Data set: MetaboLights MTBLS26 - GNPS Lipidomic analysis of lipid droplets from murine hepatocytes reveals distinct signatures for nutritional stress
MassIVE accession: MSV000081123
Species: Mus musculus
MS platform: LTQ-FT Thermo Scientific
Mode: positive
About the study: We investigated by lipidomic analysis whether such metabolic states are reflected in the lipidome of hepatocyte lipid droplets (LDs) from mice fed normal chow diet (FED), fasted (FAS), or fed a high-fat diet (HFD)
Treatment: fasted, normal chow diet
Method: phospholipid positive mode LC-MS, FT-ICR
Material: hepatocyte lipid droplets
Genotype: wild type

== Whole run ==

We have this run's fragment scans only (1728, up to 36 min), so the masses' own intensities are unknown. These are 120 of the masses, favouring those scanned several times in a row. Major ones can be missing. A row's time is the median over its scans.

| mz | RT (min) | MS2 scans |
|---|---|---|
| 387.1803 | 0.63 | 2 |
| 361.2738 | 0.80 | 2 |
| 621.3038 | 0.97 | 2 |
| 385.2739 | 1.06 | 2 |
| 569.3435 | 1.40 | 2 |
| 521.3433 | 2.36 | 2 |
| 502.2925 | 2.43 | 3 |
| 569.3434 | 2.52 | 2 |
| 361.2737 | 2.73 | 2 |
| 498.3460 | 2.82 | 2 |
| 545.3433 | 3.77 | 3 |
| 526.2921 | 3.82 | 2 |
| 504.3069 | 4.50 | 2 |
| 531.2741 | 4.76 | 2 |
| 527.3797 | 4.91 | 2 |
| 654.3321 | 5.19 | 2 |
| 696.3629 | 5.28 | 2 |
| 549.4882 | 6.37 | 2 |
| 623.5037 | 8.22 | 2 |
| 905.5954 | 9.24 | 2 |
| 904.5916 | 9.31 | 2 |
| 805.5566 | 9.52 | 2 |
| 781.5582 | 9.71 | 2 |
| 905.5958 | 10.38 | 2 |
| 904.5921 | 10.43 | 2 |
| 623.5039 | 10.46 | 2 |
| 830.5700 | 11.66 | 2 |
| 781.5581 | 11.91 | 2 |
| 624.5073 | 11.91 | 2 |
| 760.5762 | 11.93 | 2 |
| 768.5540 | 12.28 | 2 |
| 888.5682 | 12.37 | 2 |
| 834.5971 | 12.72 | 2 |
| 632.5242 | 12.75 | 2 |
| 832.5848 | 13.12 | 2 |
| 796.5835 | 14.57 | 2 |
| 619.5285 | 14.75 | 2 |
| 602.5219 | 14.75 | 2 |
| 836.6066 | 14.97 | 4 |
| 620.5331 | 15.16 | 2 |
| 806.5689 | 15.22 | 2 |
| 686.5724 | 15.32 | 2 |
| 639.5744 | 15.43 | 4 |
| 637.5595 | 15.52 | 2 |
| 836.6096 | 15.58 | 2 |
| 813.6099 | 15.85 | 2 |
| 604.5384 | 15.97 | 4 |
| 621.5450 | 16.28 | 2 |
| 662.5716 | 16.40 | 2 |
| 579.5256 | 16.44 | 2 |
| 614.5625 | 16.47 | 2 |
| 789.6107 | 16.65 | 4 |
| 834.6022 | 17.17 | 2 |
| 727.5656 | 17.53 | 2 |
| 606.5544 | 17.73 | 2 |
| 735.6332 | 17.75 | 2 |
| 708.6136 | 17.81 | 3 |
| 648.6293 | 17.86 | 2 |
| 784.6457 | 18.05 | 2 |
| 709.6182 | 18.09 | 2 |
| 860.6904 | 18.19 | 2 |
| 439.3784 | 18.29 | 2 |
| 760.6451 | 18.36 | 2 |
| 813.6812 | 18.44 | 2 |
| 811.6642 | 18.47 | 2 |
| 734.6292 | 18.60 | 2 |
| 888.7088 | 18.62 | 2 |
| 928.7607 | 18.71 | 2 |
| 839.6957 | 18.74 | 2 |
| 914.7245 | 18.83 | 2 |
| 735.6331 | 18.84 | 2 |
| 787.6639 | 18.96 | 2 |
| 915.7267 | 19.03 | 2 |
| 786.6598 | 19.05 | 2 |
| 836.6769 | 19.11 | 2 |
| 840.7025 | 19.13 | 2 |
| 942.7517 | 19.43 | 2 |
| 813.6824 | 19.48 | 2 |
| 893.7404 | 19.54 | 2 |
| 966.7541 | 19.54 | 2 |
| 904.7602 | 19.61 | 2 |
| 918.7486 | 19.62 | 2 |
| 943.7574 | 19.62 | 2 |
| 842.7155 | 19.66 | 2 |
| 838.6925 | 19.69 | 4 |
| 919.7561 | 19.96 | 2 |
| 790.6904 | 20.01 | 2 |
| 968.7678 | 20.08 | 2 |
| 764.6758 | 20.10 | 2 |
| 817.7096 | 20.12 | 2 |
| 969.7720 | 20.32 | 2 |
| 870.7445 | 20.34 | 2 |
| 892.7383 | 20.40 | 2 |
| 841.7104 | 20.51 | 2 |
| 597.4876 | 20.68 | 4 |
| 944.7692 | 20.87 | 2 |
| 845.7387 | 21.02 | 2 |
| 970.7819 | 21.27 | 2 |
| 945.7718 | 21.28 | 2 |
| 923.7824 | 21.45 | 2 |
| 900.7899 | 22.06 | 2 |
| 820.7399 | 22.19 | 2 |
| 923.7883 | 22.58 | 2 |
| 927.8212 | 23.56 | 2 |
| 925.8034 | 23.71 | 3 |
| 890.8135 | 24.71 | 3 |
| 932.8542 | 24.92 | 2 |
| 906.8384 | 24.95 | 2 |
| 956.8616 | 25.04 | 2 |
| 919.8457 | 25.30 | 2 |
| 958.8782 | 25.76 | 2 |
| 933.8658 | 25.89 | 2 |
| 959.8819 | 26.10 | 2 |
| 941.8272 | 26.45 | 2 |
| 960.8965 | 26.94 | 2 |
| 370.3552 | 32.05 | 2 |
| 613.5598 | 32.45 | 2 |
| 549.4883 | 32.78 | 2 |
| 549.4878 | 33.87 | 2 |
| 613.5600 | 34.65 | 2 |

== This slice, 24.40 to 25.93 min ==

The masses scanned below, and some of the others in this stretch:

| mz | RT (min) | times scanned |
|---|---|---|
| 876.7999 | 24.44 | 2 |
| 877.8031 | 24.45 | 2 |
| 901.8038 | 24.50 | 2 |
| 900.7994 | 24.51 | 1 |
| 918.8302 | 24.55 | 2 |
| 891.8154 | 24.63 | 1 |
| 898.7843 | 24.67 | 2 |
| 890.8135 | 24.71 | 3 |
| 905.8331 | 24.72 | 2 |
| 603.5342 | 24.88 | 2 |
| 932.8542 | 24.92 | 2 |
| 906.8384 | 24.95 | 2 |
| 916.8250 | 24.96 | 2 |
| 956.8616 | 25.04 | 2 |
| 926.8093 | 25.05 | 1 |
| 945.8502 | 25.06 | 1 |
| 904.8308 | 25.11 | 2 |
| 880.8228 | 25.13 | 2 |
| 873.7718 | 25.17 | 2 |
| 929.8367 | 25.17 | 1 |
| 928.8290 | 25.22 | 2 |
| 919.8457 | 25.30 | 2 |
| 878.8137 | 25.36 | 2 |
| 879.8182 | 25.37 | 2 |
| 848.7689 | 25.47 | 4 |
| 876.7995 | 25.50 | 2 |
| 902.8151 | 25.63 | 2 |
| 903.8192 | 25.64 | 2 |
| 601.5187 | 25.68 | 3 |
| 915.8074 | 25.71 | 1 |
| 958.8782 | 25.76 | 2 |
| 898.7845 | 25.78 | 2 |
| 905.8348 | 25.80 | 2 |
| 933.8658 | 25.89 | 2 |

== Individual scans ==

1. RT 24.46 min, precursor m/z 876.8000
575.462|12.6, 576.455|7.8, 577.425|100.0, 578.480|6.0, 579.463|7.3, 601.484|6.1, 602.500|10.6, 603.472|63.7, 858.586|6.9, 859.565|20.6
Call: Ion formula probably C55H106NO6+. Much of the strong signal is not assigned to this ion.

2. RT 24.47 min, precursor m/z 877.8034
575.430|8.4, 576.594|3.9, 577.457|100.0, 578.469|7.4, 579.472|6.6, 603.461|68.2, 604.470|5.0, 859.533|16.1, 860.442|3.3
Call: Ion formula probably C55H106NO6+. The selected precursor is its M+1 isotope peak.

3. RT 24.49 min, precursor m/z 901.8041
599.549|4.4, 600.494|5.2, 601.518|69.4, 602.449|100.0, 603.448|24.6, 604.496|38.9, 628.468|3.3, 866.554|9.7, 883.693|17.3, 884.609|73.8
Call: Ion formula probably C57H106NO6+. The selected precursor is its M+1 isotope peak.

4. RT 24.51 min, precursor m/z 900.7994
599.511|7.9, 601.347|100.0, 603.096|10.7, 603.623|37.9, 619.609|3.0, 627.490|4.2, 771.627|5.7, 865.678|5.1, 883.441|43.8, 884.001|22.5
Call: Ion formula probably C57H106NO6+. Much of the strong signal is not assigned to this ion.

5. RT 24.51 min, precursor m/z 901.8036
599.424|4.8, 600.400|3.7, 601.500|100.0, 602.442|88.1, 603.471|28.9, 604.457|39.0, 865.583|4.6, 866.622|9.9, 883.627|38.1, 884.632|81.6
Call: Ion formula probably C57H106NO6+. The selected precursor is its M+1 isotope peak.

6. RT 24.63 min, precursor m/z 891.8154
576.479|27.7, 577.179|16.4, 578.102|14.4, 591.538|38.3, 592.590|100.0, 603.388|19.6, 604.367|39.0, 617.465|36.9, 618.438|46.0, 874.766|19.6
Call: Ion formula probably C55H107N2O6+. Another ion of the same compound would help confirm this.

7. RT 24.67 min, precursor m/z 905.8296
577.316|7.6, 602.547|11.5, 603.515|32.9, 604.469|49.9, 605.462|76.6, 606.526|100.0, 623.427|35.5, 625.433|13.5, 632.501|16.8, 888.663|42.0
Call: Ion formula probably C57H110NO6+. The selected precursor is its M+1 isotope peak.

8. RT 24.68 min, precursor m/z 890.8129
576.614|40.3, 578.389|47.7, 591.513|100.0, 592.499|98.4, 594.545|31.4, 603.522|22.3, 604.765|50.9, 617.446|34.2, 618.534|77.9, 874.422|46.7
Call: Ion formula probably C56H108NO6+. Much of the strong signal is not assigned to this ion.

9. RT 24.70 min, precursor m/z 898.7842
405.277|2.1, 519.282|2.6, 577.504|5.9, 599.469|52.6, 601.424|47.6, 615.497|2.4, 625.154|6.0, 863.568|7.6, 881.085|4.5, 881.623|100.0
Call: Ion formula probably C55H105NNaO6+. Another ion of the same compound would help confirm this. Much of the strong signal is not assigned to this ion.

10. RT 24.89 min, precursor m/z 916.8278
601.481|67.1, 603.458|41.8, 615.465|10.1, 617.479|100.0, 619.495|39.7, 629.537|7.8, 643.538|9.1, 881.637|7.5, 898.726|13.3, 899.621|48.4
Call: Ion formula probably C58H110NO6+. A better scan would help confirm this. Much of the strong signal is not assigned to this ion.

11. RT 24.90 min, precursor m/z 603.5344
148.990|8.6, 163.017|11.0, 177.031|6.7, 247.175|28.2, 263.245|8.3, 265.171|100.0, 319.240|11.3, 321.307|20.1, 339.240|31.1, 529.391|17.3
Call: Ion formula probably C39H71O4+. Much of the strong signal is not assigned to this ion.

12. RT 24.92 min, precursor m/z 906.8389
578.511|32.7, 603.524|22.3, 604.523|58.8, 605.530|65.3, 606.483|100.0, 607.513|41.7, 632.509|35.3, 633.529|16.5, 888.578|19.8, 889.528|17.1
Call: Ion formula probably C57H110NO6+. The selected precursor is its M+2 isotope peak.

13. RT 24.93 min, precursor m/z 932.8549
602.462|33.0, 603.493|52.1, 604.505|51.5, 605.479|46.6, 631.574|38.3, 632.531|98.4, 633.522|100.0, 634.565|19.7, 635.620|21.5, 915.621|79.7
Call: Composition C59H112NO6+; not identified further. The selected precursor is its M+2 isotope peak.

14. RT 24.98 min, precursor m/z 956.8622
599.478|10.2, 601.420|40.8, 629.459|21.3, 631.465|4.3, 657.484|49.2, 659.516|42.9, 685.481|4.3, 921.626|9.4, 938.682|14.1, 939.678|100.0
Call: Ion formula probably C61H114NO6+. Much of the strong signal is not assigned to this ion.

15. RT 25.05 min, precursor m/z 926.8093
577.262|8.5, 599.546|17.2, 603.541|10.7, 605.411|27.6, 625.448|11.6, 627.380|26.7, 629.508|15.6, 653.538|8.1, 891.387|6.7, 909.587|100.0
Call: Ion formula probably C59H108NO6+. A better scan would help confirm this. Much of the strong signal is not assigned to this ion.

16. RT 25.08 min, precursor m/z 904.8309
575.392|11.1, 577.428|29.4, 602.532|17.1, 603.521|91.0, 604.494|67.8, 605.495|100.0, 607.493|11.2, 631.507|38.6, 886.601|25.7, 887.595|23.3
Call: Ion formula probably C57H110NO6+. A better scan would help confirm this. Much of the strong signal is not assigned to this ion.

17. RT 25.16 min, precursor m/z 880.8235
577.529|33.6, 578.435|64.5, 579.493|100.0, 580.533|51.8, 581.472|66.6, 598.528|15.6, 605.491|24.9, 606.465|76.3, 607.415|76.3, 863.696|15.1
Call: Ion formula probably C55H108NO6+. The selected precursor is its M+2 isotope peak.

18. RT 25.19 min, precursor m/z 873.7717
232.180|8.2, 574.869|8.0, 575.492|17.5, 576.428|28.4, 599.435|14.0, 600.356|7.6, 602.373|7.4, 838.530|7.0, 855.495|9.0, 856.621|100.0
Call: Ion formula probably C59H101O4+. Much of the strong signal is not assigned to this ion.

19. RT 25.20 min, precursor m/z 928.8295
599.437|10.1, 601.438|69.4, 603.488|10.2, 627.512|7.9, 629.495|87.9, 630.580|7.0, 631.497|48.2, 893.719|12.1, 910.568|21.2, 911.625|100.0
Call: Ion formula probably C59H110NO6+. Much of the strong signal is not assigned to this ion.

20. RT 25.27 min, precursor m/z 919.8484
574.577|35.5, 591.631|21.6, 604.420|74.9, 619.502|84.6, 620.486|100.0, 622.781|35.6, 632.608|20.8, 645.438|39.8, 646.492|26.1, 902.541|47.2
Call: Ion formula probably C57H111N2O6+. Another ion of the same compound would help confirm this. Much of the strong signal is not assigned to this ion.

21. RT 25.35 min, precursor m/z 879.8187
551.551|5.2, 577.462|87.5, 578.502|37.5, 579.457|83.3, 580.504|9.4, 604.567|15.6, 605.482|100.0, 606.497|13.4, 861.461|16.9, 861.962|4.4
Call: Ion formula probably C55H108NO6+. The selected precursor is its M+1 isotope peak.

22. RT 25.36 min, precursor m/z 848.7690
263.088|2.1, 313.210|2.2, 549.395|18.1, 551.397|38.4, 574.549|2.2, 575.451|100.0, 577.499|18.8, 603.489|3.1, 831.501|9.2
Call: Ion formula probably C53H102NO6+. Much of the strong signal is not assigned to this ion.

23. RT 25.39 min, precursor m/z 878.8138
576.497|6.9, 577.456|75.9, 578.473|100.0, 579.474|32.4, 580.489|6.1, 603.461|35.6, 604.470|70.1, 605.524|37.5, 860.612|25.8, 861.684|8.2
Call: Ion formula probably C55H108NO6+. A better scan would help confirm this. Much of the strong signal is not assigned to this ion.

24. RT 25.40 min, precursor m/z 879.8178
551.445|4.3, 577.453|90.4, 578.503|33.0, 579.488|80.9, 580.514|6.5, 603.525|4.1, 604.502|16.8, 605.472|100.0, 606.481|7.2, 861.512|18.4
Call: Ion formula probably C55H108NO6+. The selected precursor is its M+1 isotope peak.

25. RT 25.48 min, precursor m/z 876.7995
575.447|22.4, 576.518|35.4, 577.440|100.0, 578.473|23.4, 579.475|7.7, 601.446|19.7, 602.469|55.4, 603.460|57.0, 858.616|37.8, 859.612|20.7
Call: Ion formula probably C55H106NO6+. A better scan would help confirm this. Much of the strong signal is not assigned to this ion.

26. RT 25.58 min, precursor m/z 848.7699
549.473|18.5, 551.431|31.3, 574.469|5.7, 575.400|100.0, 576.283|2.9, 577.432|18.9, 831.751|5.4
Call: Composition C53H102NO6+; not identified further. A better scan would help confirm this. Much of the strong signal is not assigned to this ion.

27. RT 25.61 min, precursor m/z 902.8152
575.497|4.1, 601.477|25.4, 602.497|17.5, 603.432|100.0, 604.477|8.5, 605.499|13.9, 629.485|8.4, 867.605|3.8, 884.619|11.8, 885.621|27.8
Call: Ion formula probably C57H108NO6+. A better scan would help confirm this. Much of the strong signal is not assigned to this ion.

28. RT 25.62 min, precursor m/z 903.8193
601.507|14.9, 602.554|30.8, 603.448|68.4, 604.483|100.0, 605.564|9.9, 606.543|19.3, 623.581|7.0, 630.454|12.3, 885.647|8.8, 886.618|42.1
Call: Ion formula probably C57H108NO6+. The selected precursor is its M+1 isotope peak.

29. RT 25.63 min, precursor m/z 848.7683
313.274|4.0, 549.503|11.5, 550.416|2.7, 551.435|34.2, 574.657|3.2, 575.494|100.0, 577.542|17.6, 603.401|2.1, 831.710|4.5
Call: Composition C53H102NO6+; not identified further.
Assigned peaks:
551.435 C33H59O6+

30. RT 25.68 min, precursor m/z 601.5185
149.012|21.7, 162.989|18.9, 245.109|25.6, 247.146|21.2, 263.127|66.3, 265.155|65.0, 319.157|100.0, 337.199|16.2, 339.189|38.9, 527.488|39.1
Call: Ion formula probably C39H69O4+. Much of the strong signal is not assigned to this ion.

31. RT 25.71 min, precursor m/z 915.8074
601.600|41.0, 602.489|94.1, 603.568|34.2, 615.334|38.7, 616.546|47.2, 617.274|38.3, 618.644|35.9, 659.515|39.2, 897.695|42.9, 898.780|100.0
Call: Ion formula probably C57H107N2O6+. Another ion of the same compound would help confirm this.
Assigned peaks:
601.600 C40H77N2O+
616.546 C36H74NO6+
898.780 C57H104NO6+ (loss of NH3)

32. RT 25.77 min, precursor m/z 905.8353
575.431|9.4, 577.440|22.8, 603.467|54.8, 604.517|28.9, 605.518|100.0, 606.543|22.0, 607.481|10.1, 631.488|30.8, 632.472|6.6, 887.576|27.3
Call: Ion formula probably C57H110NO6+. The selected precursor is its M+1 isotope peak.

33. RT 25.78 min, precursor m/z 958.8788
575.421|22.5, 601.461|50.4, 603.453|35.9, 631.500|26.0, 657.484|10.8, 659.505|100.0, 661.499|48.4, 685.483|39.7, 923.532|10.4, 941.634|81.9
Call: Ion formula probably C61H116NO6+. Much of the strong signal is not assigned to this ion.

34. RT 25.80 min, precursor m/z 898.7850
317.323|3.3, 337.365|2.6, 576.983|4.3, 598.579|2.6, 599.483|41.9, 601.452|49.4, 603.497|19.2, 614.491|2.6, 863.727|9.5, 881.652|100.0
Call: Ion formula probably C55H105NNaO6+. Another ion of the same compound would help confirm this. Much of the strong signal is not assigned to this ion.

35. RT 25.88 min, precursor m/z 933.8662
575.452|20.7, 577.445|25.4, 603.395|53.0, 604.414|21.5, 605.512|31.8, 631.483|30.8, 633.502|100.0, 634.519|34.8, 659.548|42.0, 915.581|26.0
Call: Ion formula probably C59H114NO6+. The selected precursor is its M+1 isotope peak.

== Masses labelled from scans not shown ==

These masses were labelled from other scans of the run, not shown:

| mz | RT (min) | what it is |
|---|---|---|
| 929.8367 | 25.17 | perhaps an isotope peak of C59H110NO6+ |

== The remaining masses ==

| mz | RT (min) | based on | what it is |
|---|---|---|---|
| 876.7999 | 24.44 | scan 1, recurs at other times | tentatively C55H106NO6+ (the spectrum may be mixed) (perhaps background, or a peak's tail) |
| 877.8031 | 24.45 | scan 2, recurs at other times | perhaps an isotope peak of C55H106NO6+ (perhaps background, or a peak's tail) |
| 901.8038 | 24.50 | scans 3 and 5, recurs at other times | perhaps an isotope peak of C57H106NO6+ (perhaps background, or a peak's tail) |
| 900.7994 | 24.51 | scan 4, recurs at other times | tentatively C57H106NO6+ (the spectrum may be mixed) (perhaps background, or a peak's tail) |
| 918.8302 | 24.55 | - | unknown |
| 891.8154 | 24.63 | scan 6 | tentatively C55H107N2O6+ |
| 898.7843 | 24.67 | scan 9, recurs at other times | tentatively C55H105NNaO6+ (the spectrum may be mixed) (perhaps background, or a peak's tail) |
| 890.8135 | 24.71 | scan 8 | tentatively C56H108NO6+ (the spectrum may be mixed) |
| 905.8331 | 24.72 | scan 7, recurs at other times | perhaps an isotope peak of C57H110NO6+ (perhaps background, or a peak's tail) |
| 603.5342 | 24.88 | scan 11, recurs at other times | tentatively C39H71O4+ (the spectrum may be mixed) (perhaps background, or a peak's tail) |
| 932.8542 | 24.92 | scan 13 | perhaps an isotope peak of C59H112NO6+ |
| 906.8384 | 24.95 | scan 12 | perhaps an isotope peak of C57H110NO6+ |
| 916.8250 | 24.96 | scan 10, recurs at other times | tentatively C58H110NO6+ (the spectrum may be mixed) (perhaps background, or a peak's tail) |
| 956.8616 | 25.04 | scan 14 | tentatively C61H114NO6+ (the spectrum may be mixed) |
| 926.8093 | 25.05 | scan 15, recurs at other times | tentatively C59H108NO6+ (the spectrum may be mixed) (perhaps background, or a peak's tail) |
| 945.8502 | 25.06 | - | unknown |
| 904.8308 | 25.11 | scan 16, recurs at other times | tentatively C57H110NO6+ (the spectrum may be mixed) (perhaps background, or a peak's tail) |
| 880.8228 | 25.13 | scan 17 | perhaps an isotope peak of C55H108NO6+ |
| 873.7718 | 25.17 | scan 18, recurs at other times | tentatively C59H101O4+ (the spectrum may be mixed) (perhaps background, or a peak's tail) |
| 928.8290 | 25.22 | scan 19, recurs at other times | tentatively C59H110NO6+ (the spectrum may be mixed) (perhaps background, or a peak's tail) |
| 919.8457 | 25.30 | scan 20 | tentatively C57H111N2O6+ (the spectrum may be mixed) |
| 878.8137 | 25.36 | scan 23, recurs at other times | tentatively C55H108NO6+ (the spectrum may be mixed) (perhaps background, or a peak's tail) |
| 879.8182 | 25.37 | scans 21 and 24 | perhaps an isotope peak of C55H108NO6+ |
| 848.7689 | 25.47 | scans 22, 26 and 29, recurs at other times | tentatively C53H102NO6+ (the spectrum may be mixed) (perhaps background, or a peak's tail) |
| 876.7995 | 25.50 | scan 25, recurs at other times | tentatively C55H106NO6+ (the spectrum may be mixed) (perhaps background, or a peak's tail) |
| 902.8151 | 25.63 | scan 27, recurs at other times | tentatively C57H108NO6+ (the spectrum may be mixed) (perhaps background, or a peak's tail) |
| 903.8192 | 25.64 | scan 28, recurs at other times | perhaps an isotope peak of C57H108NO6+ (perhaps background, or a peak's tail) |
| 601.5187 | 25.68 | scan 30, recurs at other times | tentatively C39H69O4+ (the spectrum may be mixed) (perhaps background, or a peak's tail) |
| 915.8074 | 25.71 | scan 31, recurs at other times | tentatively C57H107N2O6+ (perhaps background, or a peak's tail) |
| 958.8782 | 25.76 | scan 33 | tentatively C61H116NO6+ (the spectrum may be mixed) |
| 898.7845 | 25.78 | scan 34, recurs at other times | tentatively C55H105NNaO6+ (the spectrum may be mixed) (perhaps background, or a peak's tail) |
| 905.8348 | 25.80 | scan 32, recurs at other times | perhaps an isotope peak of C57H110NO6+ (perhaps background, or a peak's tail) |
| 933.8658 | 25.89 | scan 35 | perhaps an isotope peak of C59H114NO6+ |